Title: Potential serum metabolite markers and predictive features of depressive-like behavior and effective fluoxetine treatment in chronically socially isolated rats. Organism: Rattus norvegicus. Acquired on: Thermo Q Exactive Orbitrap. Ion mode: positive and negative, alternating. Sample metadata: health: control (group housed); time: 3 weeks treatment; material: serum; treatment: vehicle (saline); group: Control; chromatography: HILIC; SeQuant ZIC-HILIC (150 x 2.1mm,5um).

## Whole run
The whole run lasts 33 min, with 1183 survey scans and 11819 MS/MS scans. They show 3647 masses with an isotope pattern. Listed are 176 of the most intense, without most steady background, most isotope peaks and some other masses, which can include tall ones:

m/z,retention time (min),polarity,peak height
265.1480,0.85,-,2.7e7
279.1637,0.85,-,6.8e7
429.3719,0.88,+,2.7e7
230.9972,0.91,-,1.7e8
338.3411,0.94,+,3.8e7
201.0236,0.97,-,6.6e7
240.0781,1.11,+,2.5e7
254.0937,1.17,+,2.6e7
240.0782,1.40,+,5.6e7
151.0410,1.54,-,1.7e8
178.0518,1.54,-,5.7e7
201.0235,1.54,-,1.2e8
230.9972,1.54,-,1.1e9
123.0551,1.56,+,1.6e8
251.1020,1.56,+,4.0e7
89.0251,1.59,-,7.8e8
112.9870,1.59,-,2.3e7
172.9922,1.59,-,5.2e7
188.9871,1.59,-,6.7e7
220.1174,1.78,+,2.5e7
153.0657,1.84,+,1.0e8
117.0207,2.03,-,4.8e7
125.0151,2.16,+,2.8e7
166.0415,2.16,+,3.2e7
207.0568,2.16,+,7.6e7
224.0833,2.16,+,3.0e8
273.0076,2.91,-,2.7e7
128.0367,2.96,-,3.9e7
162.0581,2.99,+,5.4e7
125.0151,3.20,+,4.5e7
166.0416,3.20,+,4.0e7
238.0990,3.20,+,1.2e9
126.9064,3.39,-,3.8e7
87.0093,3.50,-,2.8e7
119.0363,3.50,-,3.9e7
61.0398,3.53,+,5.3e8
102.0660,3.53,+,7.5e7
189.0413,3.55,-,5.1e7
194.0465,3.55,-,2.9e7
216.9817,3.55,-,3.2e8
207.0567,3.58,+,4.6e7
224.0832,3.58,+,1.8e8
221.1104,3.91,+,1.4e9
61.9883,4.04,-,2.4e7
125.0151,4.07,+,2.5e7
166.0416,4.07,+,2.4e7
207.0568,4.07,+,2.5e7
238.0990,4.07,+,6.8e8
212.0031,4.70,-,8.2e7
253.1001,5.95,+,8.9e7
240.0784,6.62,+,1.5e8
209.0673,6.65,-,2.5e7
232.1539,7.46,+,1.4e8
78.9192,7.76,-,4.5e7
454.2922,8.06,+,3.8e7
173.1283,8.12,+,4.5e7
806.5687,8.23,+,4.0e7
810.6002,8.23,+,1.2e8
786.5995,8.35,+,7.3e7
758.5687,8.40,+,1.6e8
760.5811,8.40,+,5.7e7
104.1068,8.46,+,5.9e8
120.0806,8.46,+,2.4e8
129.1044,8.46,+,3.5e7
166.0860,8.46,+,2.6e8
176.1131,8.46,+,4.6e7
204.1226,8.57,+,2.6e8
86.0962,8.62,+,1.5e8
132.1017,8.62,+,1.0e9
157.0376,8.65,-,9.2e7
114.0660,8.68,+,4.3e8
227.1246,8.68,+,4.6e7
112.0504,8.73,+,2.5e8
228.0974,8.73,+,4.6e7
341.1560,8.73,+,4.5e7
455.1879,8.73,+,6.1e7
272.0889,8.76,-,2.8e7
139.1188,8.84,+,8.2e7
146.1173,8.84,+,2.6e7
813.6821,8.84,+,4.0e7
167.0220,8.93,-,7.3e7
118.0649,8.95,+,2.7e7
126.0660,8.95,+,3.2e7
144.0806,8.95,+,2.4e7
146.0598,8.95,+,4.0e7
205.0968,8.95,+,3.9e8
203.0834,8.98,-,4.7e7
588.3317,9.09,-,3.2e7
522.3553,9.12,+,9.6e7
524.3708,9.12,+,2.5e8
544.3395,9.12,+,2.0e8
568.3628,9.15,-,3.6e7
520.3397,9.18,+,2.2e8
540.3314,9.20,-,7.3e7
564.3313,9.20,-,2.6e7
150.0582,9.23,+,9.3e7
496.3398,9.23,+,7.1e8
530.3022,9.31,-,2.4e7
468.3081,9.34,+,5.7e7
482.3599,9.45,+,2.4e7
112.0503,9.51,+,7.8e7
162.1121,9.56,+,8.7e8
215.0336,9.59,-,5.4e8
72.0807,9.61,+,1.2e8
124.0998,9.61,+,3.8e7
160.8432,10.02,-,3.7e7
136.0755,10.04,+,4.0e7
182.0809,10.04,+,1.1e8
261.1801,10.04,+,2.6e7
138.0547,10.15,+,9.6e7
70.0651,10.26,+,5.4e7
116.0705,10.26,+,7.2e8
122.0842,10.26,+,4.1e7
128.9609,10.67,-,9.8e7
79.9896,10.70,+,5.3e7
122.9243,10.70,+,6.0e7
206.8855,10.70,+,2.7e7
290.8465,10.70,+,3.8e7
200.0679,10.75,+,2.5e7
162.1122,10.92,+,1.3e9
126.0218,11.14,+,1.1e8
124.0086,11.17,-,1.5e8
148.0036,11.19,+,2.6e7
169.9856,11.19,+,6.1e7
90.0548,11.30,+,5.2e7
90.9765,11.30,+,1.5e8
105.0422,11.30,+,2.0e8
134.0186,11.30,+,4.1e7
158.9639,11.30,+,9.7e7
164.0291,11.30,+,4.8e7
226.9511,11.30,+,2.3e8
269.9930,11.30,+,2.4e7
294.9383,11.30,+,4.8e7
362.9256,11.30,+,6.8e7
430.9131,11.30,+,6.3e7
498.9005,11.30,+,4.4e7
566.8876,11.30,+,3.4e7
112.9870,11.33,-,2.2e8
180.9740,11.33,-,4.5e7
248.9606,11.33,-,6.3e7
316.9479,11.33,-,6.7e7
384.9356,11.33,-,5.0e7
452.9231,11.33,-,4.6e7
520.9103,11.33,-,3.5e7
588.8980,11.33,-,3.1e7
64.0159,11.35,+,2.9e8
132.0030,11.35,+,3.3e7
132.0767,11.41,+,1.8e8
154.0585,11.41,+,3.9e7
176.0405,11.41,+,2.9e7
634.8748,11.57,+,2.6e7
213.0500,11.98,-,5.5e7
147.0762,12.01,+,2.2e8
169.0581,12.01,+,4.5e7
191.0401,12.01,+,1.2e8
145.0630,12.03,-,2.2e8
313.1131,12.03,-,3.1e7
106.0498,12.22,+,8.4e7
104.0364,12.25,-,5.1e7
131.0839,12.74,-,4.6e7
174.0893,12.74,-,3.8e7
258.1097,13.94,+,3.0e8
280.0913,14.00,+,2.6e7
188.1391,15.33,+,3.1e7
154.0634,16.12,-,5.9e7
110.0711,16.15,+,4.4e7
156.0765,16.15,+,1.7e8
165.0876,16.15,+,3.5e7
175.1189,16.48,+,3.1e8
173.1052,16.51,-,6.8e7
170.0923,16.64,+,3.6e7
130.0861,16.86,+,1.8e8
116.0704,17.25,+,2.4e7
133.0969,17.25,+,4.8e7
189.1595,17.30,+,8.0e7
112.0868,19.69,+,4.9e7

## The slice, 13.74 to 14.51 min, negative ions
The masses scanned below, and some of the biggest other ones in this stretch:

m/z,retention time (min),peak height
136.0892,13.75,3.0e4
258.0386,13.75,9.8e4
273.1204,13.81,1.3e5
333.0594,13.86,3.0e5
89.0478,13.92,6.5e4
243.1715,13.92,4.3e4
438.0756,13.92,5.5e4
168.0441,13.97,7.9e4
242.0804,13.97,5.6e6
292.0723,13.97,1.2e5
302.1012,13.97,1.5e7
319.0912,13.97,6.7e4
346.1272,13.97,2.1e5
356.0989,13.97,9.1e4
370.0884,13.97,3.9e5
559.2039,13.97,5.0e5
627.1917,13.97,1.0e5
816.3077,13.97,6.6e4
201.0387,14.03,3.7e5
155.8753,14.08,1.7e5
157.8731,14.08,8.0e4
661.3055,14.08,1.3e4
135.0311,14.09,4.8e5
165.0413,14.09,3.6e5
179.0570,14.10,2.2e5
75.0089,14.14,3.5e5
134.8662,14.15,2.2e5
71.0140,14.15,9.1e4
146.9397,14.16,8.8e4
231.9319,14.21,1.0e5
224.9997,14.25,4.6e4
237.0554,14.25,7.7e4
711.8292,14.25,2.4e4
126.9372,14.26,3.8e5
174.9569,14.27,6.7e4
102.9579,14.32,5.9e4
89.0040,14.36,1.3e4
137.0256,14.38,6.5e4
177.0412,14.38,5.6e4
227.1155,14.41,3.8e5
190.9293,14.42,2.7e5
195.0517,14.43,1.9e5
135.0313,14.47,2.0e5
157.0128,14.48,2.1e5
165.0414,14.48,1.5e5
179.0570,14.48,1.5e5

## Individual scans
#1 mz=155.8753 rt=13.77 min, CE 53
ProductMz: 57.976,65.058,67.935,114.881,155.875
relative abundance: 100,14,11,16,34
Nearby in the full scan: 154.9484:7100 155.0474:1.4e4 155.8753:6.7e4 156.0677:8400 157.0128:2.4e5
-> Reads as inorganic or metal-containing ion.

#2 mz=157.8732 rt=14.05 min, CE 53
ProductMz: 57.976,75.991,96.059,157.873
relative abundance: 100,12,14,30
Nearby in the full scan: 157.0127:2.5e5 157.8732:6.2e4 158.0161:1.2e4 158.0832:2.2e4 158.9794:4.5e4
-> Reads as inorganic or metal-containing ion. This scan alone may not settle the call.

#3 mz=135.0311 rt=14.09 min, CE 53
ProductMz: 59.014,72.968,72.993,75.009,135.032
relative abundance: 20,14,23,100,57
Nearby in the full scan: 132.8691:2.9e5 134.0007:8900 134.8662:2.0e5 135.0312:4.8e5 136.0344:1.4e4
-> Ion formula probably C5H3N4O-. This ion alone may not settle the call.

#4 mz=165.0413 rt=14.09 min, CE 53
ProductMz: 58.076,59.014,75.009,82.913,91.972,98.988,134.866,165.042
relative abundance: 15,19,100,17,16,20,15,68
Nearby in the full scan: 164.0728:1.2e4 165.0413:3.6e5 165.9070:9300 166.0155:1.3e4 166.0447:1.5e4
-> No confident formula. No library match.

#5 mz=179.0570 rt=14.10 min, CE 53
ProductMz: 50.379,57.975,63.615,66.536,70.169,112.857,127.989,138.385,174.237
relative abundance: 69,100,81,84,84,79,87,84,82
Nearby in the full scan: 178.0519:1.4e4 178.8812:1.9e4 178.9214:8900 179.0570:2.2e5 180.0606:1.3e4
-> Ion formula probably C7H7N4O2-. This scan alone may not settle the call. Much of the strong signal is not assigned to this ion.

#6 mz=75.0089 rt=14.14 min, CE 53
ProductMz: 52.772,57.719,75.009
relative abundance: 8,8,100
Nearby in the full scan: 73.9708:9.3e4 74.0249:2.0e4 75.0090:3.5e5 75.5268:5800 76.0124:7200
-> Composition C2H3O3-; not identified further. This scan alone may not settle the call.

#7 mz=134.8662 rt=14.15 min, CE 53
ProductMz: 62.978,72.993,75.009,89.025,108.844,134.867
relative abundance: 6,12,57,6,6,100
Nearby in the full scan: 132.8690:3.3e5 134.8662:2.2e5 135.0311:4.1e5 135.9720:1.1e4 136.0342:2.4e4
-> No confident formula. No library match. The spectrum may be mixed.

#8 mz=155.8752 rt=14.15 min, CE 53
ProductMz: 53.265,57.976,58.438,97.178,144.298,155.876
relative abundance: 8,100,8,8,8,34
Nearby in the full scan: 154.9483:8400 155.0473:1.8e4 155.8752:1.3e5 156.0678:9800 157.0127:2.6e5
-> Reads as inorganic or metal-containing ion. This scan alone may not settle the call.

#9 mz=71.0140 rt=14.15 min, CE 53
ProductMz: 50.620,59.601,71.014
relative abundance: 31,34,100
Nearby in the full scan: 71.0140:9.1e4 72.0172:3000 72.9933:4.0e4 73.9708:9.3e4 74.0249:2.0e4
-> Ion formula probably C3H3O2-. This ion alone may not settle the call.

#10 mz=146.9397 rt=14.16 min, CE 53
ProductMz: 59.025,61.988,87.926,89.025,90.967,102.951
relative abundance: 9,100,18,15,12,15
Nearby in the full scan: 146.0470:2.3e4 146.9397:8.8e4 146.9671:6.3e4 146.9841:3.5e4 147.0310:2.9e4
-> Reads as inorganic or metal-containing ion. This scan alone may not settle the call. The spectrum may be mixed.

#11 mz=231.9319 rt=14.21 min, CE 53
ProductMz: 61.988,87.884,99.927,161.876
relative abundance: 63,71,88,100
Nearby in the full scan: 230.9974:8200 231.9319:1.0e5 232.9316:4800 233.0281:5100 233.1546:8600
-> Reads as inorganic or metal-containing ion.

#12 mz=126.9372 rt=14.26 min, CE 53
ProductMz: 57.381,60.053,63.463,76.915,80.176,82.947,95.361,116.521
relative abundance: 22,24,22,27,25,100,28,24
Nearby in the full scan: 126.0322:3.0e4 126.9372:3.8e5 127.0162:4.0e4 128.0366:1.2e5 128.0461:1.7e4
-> Reads as inorganic or metal-containing ion. This scan alone may not settle the call.

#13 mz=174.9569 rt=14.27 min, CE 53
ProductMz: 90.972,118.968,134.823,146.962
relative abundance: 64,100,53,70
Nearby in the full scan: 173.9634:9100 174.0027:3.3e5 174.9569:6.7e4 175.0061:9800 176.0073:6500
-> Ion formula probably C2H5ClO5P-.
Annotated peaks: 146.962 = CH5ClO4P- (CO lost); 118.968 = H5ClO3P- (C2O2 lost)

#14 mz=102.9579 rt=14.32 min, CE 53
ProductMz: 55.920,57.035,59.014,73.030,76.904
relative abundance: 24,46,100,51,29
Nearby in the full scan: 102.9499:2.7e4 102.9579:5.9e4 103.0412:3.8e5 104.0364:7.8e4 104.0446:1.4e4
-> No confident formula. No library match. The spectrum may be mixed.

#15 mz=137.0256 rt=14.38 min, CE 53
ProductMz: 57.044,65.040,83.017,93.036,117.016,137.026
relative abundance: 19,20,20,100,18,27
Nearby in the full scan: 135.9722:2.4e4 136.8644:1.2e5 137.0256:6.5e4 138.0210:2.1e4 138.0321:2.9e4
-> Losses from the precursor: CO2 to 93.036. No confident formula. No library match. The spectrum may be mixed.

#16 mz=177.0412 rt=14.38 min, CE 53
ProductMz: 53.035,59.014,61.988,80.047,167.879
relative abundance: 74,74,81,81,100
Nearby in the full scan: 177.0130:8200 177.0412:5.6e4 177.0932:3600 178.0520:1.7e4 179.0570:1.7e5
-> Ion formula probably C7H5N4O2-. This ion alone may not settle the call. Much of the strong signal is not assigned to this ion.

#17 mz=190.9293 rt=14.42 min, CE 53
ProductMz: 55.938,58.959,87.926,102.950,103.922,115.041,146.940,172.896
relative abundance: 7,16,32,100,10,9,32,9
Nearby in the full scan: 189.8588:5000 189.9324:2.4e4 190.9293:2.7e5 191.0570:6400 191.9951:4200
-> Reads as inorganic or metal-containing ion.

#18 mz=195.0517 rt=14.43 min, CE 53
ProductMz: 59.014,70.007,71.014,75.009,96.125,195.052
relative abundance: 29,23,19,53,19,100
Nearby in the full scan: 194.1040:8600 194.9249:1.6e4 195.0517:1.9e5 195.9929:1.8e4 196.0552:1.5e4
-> Ion formula probably C7H7N4O3-.
Annotated peaks: 195.052 = C7H7N4O3- precursor; 75.009 = C2H3O3-; 71.014 = C3H3O2-; 59.014 = C2H3O2-

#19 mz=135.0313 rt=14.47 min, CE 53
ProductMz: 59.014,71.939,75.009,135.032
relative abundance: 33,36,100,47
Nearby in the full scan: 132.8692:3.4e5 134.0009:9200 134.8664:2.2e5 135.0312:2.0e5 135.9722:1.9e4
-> Ion formula probably C5H3N4O-. This ion alone may not settle the call. The spectrum may be mixed.

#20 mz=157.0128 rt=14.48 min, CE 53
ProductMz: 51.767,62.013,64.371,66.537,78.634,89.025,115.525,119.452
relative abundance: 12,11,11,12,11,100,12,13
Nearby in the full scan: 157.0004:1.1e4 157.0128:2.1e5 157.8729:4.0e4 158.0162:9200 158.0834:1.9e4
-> Ion formula probably C5H2N4NaO-. This ion alone may not settle the call. Much of the strong signal is not assigned to this ion.

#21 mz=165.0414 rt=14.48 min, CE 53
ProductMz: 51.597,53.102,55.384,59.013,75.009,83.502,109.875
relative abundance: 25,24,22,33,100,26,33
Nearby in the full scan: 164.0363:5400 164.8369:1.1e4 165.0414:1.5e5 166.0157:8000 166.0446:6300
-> Ion formula probably C6H5N4O2-. Much of the strong signal is not assigned to this ion.

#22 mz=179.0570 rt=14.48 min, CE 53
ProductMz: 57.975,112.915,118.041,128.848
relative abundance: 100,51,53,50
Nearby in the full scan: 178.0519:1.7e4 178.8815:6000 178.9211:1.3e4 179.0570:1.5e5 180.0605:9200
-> Ion formula probably C7H7N4O2-. Much of the strong signal is not assigned to this ion.

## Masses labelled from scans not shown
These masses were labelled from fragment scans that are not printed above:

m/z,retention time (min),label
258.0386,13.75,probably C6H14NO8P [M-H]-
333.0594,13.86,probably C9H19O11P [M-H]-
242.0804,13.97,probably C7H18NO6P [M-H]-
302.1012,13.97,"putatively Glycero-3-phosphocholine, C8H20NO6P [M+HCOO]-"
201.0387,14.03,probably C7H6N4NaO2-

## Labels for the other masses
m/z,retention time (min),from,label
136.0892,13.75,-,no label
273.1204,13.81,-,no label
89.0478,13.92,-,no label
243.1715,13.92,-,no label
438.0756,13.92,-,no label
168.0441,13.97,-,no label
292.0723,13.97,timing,probably [M+Cl]- of the molecule that gives 302.1012 (putatively Glycero-3-phosphocholine)
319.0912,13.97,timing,probably [M+NO3]- of the molecule that gives 302.1012 (putatively Glycero-3-phosphocholine)
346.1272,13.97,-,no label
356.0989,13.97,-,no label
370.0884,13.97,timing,probably [M+HCOO+HCOONa]- of the molecule that gives 302.1012 (putatively Glycero-3-phosphocholine)
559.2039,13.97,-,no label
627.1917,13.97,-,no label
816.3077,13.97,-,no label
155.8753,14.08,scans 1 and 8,probably an inorganic or metal-containing ion
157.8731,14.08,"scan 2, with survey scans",probably an isotope peak of 155.8753
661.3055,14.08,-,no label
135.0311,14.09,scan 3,tentatively C5H3N4O-
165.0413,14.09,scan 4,no label
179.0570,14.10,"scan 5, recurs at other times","tentatively C7H7N4O2- (the spectrum may be mixed) (perhaps background, or a peak's tail)"
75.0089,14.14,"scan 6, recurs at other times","probably C2H3O3- (perhaps background, or a peak's tail)"
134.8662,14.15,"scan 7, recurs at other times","no label (perhaps background, or a peak's tail)"
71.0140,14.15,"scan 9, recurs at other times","tentatively C3H3O2- (perhaps background, or a peak's tail)"
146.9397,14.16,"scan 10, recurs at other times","probably an inorganic or metal-containing ion (perhaps background, or a peak's tail)"
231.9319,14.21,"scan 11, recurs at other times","probably an inorganic or metal-containing ion (perhaps background, or a peak's tail)"
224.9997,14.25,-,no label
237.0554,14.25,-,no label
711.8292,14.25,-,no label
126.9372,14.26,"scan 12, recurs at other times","probably an inorganic or metal-containing ion (perhaps background, or a peak's tail)"
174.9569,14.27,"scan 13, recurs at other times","tentatively C2H5ClO5P- (perhaps background, or a peak's tail)"
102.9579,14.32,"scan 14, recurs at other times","no label (perhaps background, or a peak's tail)"
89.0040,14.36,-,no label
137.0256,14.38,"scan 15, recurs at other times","no label (perhaps background, or a peak's tail)"
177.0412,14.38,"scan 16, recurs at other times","tentatively C7H5N4O2- (the spectrum may be mixed) (perhaps background, or a peak's tail)"
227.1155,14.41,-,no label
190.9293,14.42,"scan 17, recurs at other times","probably an inorganic or metal-containing ion (perhaps background, or a peak's tail)"
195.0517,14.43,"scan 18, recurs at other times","tentatively C7H7N4O3- (perhaps background, or a peak's tail)"
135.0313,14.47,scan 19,tentatively C5H3N4O- (the spectrum may be mixed)
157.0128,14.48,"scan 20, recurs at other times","tentatively C5H2N4NaO- (the spectrum may be mixed) (perhaps background, or a peak's tail)"
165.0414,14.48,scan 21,tentatively C6H5N4O2- (the spectrum may be mixed)
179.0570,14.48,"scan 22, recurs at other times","tentatively C7H7N4O2- (the spectrum may be mixed) (perhaps background, or a peak's tail)"

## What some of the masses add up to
- At 13.97 min, 4 masses probably come from one molecule, putatively Glycero-3-phosphocholine (C8H20NO6P): 302.1012 [M+HCOO]-, 292.0723 [M+Cl]-, 319.0912 [M+NO3]- and 370.0884 [M+HCOO+HCOONa]-.